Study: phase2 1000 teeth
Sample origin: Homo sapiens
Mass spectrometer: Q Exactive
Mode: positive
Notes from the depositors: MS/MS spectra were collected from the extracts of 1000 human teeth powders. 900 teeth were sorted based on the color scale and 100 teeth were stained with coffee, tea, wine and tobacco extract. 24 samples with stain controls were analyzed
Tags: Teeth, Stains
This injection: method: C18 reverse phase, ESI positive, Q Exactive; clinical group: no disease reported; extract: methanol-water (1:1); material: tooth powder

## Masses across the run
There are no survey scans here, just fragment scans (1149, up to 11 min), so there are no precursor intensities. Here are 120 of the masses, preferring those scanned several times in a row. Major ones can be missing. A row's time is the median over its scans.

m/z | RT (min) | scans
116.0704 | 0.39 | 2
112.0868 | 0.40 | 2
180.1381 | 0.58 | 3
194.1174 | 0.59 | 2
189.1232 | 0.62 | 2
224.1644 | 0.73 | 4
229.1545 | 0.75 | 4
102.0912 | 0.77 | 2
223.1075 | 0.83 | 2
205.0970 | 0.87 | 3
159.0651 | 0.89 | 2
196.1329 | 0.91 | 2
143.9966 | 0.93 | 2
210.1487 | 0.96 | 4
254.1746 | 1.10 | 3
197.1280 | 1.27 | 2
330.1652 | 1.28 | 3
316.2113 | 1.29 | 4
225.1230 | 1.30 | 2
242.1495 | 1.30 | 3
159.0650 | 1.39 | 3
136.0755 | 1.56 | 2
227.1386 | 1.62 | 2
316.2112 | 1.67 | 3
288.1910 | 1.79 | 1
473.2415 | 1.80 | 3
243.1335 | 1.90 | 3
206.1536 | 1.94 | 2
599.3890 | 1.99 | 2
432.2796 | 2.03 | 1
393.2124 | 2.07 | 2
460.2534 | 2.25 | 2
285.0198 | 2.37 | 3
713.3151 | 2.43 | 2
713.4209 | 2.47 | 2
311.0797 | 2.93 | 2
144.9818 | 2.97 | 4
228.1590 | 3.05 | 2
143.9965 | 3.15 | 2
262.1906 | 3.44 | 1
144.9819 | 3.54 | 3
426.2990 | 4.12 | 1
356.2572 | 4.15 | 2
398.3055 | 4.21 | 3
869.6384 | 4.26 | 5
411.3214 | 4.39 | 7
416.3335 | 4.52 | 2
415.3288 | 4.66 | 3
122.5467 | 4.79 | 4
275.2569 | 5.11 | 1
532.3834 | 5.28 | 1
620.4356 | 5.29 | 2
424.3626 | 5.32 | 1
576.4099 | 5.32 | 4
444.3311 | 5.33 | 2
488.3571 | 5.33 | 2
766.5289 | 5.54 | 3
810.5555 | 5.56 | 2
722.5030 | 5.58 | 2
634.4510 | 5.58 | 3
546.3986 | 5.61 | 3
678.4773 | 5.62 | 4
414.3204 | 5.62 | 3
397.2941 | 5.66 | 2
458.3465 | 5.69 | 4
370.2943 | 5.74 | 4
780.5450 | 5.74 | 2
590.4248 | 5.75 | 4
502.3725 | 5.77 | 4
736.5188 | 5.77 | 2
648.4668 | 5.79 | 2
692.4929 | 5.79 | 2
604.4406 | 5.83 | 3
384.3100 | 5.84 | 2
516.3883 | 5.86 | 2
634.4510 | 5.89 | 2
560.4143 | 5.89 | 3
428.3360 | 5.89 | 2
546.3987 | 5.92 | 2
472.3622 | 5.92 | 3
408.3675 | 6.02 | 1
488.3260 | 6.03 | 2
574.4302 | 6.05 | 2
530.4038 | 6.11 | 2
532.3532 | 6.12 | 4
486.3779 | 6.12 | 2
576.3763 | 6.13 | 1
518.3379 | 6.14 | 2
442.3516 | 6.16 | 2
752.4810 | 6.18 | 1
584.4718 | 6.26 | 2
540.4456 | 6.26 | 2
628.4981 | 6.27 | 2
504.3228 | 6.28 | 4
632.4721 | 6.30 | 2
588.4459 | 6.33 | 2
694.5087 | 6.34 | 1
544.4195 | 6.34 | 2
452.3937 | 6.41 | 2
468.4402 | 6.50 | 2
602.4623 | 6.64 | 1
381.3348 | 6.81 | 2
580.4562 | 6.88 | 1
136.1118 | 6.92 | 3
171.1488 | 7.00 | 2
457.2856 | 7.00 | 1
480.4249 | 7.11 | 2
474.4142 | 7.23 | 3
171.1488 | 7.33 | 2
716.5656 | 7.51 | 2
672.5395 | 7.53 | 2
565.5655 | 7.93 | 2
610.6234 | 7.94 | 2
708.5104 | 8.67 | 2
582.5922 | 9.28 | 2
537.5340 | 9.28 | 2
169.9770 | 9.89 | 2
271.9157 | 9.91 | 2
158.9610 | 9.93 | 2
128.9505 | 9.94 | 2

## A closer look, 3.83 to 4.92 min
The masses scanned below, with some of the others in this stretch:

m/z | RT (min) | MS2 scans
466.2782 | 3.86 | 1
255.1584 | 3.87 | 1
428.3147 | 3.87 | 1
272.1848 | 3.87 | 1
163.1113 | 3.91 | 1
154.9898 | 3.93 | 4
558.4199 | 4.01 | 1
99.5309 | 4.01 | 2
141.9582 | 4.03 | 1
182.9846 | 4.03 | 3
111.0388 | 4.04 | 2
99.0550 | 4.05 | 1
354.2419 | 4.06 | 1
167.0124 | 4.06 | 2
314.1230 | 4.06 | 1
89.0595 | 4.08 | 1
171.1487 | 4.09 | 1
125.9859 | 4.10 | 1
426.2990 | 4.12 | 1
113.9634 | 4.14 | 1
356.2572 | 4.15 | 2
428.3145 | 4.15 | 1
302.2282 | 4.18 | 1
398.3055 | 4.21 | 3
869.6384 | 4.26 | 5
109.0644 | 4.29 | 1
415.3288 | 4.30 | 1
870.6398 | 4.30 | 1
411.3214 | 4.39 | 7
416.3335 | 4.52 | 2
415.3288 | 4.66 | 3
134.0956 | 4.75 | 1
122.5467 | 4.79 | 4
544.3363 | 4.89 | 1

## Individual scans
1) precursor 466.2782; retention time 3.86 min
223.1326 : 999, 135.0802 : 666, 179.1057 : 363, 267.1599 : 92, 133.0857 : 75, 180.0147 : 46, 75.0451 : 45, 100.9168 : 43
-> Ion C25H40NO7+, likely [M+NH4]+ of C25H36O7; structure open. Estimated probability 0.99.
Chance of each structure for C25H36O7 [M+NH4]+:
CC(C)(c1ccc(OCCOCCO)cc1)c1ccc(OCCOCCOCCO)cc1 (in silico): 21%
none of these: 79%
Annotated peaks:
m/z 267.1599 C15H23O4+ (C10H17NO3 lost)
m/z 223.1326 C13H19O3+
m/z 179.1057 C11H15O2+
m/z 135.0802 C9H11O+

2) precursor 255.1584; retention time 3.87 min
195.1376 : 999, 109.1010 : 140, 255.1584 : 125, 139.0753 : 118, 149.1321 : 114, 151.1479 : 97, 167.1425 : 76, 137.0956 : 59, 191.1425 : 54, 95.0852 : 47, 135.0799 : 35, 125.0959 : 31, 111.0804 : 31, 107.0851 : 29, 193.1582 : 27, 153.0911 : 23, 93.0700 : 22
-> Ion formula C14H23O4+; adduct and structure open. Estimated probability 0.99.
Annotated peaks:
m/z 255.1584 C14H23O4+ precursor
m/z 195.1376 C12H19O2+ (C2H4O2 lost)
m/z 191.1425 C13H19O+ (CH2O2 + H2O lost)
m/z 167.1425 C11H19O+ (C3H4O3 lost)
m/z 151.1479 C11H19+ (C3H4O4 lost)
m/z 149.1321 C11H17+ (C3H6O4 lost)
m/z 139.0753 C8H11O2+ (C6H12O2 lost)
m/z 137.0956 C9H13O+ (C5H10O3 lost)
m/z 109.1010 C8H13+ (C6H10O4 lost)
m/z 95.0852 C7H11+ (C7H12O4 lost)

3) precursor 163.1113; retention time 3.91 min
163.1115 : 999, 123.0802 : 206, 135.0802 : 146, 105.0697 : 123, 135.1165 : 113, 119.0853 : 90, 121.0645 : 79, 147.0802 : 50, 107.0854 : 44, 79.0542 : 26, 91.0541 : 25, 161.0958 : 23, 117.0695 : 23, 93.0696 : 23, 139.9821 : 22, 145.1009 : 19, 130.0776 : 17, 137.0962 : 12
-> Ion formula C11H15O+; adduct and structure open. Estimated probability 1.00.
Annotated peaks:
m/z 163.1115 C11H15O+ precursor
m/z 147.0802 C10H11O+ (CH4 lost)
m/z 145.1009 C11H13+ (H2O lost)
m/z 137.0962 C9H13O+ (C2H2 lost)
m/z 135.1165 C10H15+ (CO lost)
m/z 135.0802 C9H11O+ (C2H4 lost)
m/z 123.0802 C8H11O+ (C3H4 lost)
m/z 121.0645 C8H9O+ (C3H6 lost)
m/z 119.0853 C9H11+ (C2H4O lost)
m/z 117.0695 C9H9+ (C2H6O lost)
m/z 107.0854 C8H11+ (C3H4O lost)
m/z 105.0697 C8H9+ (C3H6O lost)
m/z 93.0696 C7H9+ (C4H6O lost)
m/z 91.0541 C7H7+ (C4H8O lost)
m/z 79.0542 C6H7+ (C5H8O lost)

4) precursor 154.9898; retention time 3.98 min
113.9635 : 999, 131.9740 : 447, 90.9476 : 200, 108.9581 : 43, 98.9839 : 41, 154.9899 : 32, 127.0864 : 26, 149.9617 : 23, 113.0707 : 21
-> Likely inorganic or metal-containing ion. Estimated probability 0.80.

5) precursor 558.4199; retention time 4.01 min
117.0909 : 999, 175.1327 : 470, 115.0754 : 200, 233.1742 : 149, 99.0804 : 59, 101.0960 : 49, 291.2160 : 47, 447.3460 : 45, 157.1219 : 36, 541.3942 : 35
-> [M+NH4]+ of C27H56O10; best candidate, uncertain: PPG (9), CC(O)COC(C)COC(C)COC(C)COC(C)COC(C)COC(C)COC(C)COC(C)CO. Estimated probability 0.67.
Chance of each structure for C27H56O10 [M+NH4]+:
PPG (9), CC(O)COC(C)COC(C)COC(C)COC(C)COC(C)COC(C)COC(C)COC(C)CO: 67%
none of these: 33%
Annotated peaks:
m/z 291.2160 C15H31O5+
m/z 233.1742 C12H25O4+
m/z 175.1327 C9H19O3+
m/z 117.0909 C6H13O2+
m/z 115.0754 C6H11O2+
m/z 101.0960 C6H13O+
m/z 99.0804 C6H11O+

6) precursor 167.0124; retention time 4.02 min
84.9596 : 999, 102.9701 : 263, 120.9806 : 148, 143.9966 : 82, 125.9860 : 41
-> Likely inorganic or metal-containing ion. Estimated probability 0.80.

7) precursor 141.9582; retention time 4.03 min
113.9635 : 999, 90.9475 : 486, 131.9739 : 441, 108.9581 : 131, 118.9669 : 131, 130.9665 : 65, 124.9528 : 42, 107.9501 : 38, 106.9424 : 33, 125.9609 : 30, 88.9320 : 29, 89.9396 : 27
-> Likely inorganic or metal-containing ion. Estimated probability 0.80.

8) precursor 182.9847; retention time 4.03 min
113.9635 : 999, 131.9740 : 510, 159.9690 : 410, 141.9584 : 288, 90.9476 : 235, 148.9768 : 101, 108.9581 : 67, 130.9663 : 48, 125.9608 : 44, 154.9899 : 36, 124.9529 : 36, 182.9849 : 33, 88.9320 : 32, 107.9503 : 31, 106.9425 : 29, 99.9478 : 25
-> Probably not a sample metabolite as such: iron adduct ion, FeC5H7N2O2+. Estimated probability 0.91.

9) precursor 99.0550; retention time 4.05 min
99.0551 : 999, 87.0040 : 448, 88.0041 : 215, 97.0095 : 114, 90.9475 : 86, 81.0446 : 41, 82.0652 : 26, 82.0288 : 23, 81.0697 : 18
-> Ion C4H7N2O+, likely [M+H]+ of C4H6N2O; structure open.

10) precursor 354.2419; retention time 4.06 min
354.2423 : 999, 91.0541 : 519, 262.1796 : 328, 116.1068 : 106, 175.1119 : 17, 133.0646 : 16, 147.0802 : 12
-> Ion formula C23H32NO2+; adduct and structure open. Estimated probability 1.00.
Annotated peaks:
m/z 354.2423 C23H32NO2+ precursor
m/z 262.1796 C16H24NO2+ (C7H8 lost)
m/z 116.1068 C6H14NO+
m/z 91.0541 C7H7+

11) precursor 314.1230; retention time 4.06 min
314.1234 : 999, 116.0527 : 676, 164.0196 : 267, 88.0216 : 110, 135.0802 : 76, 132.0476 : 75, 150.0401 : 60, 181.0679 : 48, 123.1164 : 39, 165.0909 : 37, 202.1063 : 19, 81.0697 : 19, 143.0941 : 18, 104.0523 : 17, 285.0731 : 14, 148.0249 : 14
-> Formula candidates: C15H24NO2S2+, score 0.71. If right, neutral C15H23NO2S2, [M+H]+. Under C15H24NO2S2+: assigned product ions: 181.0679 C10H13OS+, 165.0909 C10H13O2+, 164.0196 C5H10NOS2+, 150.0401 C5H12NS2+, 135.0802 C9H11O+, 132.0476 C5H10NOS+, 123.1164 C9H15+, 116.0527 C5H10NS+, 88.0216 C3H6NS+. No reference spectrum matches.

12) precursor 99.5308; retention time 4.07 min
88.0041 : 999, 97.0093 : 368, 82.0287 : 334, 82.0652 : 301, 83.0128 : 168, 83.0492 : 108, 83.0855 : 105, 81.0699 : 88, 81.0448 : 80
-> No confident formula. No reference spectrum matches.

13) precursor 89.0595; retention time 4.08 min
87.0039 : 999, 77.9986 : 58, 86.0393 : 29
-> Tentative composition C4H9O2+. A better scan would help confirm this.

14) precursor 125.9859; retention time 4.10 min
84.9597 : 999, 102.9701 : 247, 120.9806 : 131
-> Probably not a sample metabolite as such: calcium adduct ion, CaC3H4NO2+. Estimated probability 0.65.

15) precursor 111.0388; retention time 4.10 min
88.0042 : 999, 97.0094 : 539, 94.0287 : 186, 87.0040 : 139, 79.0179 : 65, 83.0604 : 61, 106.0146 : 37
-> No confident formula. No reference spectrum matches.

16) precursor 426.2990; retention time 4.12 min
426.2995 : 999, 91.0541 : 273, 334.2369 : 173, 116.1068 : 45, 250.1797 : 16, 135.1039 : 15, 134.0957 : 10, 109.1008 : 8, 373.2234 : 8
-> Ion C27H40NO3+, likely [M]+ of C27H40NO3; structure open. Estimated probability 0.76. Class: Benzene and substituted derivatives.
Annotated peaks:
m/z 426.2995 C27H40NO3+ precursor
m/z 334.2369 C20H32NO3+ (C7H8 lost)
m/z 250.1797 C15H24NO2+ (C12H16O lost)
m/z 116.1068 C6H14NO+
m/z 91.0541 C7H7+

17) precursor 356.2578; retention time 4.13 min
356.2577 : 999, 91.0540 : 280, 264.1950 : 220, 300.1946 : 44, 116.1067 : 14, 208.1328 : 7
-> Tentative composition C23H34NO2+. Estimated probability 0.77. Class: Benzene and substituted derivatives.
Chance of each structure for C23H34NO2 [M]+:
CC(C)(C)c1ccc(OCCOCC[N+](C)(C)Cc2ccccc2)cc1: 19%
none of these: 81%
Annotated peaks:
m/z 356.2577 C23H34NO2+ precursor
m/z 300.1946 C19H26NO2+ (C4H8 lost)
m/z 264.1950 C16H26NO2+ (C7H8 lost)
m/z 116.1067 C6H14NO+
m/z 91.0540 C7H7+

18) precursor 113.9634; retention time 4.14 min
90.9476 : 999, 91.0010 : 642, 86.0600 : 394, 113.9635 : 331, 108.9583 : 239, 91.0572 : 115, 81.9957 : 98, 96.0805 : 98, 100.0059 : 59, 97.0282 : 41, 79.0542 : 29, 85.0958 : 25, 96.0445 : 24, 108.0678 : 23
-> No confident formula. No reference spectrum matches.

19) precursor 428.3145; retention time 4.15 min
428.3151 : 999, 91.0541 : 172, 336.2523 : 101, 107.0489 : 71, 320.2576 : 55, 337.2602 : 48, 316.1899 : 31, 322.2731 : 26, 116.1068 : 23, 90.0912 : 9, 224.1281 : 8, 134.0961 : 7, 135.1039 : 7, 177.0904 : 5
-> Ion formula C27H42NO3+; adduct and structure open. Estimated probability 1.00.
Annotated peaks:
m/z 428.3151 C27H42NO3+ precursor
m/z 337.2602 C20H35NO3+•
m/z 336.2523 C20H34NO3+ (C7H8 lost)
m/z 322.2731 C20H36NO2+ (C7H6O lost)
m/z 320.2576 C20H34NO2+ (C7H8O lost)
m/z 316.1899 C19H26NO3+ (C8H16 lost)
m/z 224.1281 C12H18NO3+
m/z 134.0961 C9H12N+
m/z 116.1068 C6H14NO+
m/z 107.0489 C7H7O+
m/z 91.0541 C7H7+
m/z 90.0912 C4H12NO+

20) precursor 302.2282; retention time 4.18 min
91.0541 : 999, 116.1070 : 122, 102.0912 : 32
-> Small ions: 91.0541 C7H7+. Possible markers: 91.0541 (benzyl or tropylium). No confident formula. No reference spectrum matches.

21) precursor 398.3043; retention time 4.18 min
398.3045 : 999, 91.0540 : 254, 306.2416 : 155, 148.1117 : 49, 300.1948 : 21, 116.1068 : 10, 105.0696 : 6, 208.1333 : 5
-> Ion formula C26H40NO2+; adduct and structure open. Estimated probability 0.99. Class: Benzene and substituted derivatives.
Annotated peaks:
m/z 398.3045 C26H40NO2+ precursor
m/z 306.2416 C19H32NO2+ (C7H8 lost)
m/z 300.1948 C19H26NO2+ (C7H14 lost)
m/z 148.1117 C10H14N+
m/z 91.0540 C7H7+

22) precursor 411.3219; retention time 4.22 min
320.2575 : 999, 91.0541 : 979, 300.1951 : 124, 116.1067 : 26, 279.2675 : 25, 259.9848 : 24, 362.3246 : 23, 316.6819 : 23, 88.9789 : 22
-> Small ions: 91.0541 C7H7+. Possible markers: 91.0541 (benzyl or tropylium). Formula candidates: C23H43N2O4+, score 0.23. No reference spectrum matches.

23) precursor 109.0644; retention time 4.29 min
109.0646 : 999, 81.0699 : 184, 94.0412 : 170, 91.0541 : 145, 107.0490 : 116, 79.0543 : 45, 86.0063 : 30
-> Ion C7H9O+, likely [M+H]+ of C7H8O; structure open. Estimated probability 1.00. Class: Phenols.
Chance of each structure for C7H8O [M+H]+:
O-Cresol, Cc1ccccc1O: 33%
p-cresol, Cc1ccc(O)cc1: 6%
Cc1cccc(O)c1: 4%
none of these: 57%
Annotated peaks:
m/z 109.0646 C7H9O+ precursor
m/z 94.0412 C6H6O+•
m/z 91.0541 C7H7+ (H2O lost)
m/z 81.0699 C6H9+ (CO lost)
m/z 79.0543 C6H7+ (CH2O lost)

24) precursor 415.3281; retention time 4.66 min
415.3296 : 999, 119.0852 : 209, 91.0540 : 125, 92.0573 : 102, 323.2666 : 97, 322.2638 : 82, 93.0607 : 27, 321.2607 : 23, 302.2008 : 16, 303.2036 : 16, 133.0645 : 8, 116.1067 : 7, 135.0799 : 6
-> Small ions: 119.0852 C9H11+, 91.0540 C7H7+. Possible markers: 91.0540 (benzyl or tropylium). No confident formula. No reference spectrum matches.

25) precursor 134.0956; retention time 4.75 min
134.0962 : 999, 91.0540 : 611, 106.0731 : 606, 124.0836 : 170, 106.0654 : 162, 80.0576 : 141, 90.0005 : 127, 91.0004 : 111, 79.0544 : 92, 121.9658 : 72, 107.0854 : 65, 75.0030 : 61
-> Tentative composition C9H12N+.

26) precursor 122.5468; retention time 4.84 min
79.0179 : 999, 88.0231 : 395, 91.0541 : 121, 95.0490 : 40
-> No confident formula. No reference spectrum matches.

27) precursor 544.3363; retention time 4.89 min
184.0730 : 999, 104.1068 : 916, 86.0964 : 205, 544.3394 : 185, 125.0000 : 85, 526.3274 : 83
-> [M+H]+ of LPC 20:4, C28H50NO7P (rule-based lipid annotation).
Annotated peaks:
m/z 544.3394 C28H51NO7P+ precursor
m/z 526.3274 C28H49NO6P+ (H2O lost)
m/z 184.0730 C5H15NO4P+
m/z 125.0000 C2H6O4P+
m/z 104.1068 C5H14NO+
m/z 86.0964 C5H12N+

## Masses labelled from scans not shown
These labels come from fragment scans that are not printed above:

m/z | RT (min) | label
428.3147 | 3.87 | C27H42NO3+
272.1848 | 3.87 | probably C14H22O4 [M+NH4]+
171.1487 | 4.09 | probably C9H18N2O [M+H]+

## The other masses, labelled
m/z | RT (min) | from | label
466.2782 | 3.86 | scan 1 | probably C25H36O7 [M+NH4]+
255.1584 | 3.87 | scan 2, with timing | probably [M+H]+ of the molecule that gives 272.1848 (C14H22O4)
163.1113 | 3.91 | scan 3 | C11H15O+
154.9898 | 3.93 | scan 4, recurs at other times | probably an inorganic or metal-containing ion (perhaps background, or a peak's tail)
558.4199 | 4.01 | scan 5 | tentatively PPG (9), C27H56O10 [M+NH4]+, usually a lab contaminant
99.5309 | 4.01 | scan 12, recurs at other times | not assigned (perhaps background, or a peak's tail)
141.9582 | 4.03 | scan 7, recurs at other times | probably an inorganic or metal-containing ion (perhaps background, or a peak's tail)
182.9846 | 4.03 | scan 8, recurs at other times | probably an iron adduct ion (perhaps background, or a peak's tail)
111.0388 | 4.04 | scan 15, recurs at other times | not assigned (perhaps background, or a peak's tail)
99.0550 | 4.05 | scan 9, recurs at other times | probably C4H6N2O [M+H]+ (perhaps background, or a peak's tail)
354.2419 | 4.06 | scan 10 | C23H32NO2+
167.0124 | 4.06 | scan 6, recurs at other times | probably an inorganic or metal-containing ion (perhaps background, or a peak's tail)
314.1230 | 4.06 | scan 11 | not assigned
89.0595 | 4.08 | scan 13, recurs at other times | tentatively C4H9O2+ (perhaps background, or a peak's tail)
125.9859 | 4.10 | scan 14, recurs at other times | probably a calcium adduct ion (perhaps background, or a peak's tail)
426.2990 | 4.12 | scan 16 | probably C27H40NO3 [M]+
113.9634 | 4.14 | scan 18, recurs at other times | not assigned (perhaps background, or a peak's tail)
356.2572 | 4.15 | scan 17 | tentatively C23H34NO2+
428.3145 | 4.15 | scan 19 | C27H42NO3+
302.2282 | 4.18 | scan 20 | not assigned
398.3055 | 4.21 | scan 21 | C26H40NO2+
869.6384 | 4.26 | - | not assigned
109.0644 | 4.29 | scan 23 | probably C7H8O [M+H]+
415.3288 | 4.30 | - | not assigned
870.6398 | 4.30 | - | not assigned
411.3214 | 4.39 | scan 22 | not assigned
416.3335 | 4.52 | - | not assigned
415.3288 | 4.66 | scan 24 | not assigned
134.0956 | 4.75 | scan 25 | tentatively C9H12N+
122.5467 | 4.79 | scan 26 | not assigned
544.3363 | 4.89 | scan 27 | LPC 20:4, C28H50NO7P [M+H]+

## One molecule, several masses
- At 3.87 min, 2 masses probably come from one molecule, C14H22O4: 272.1848 [M+NH4]+ and 255.1584 [M+H]+.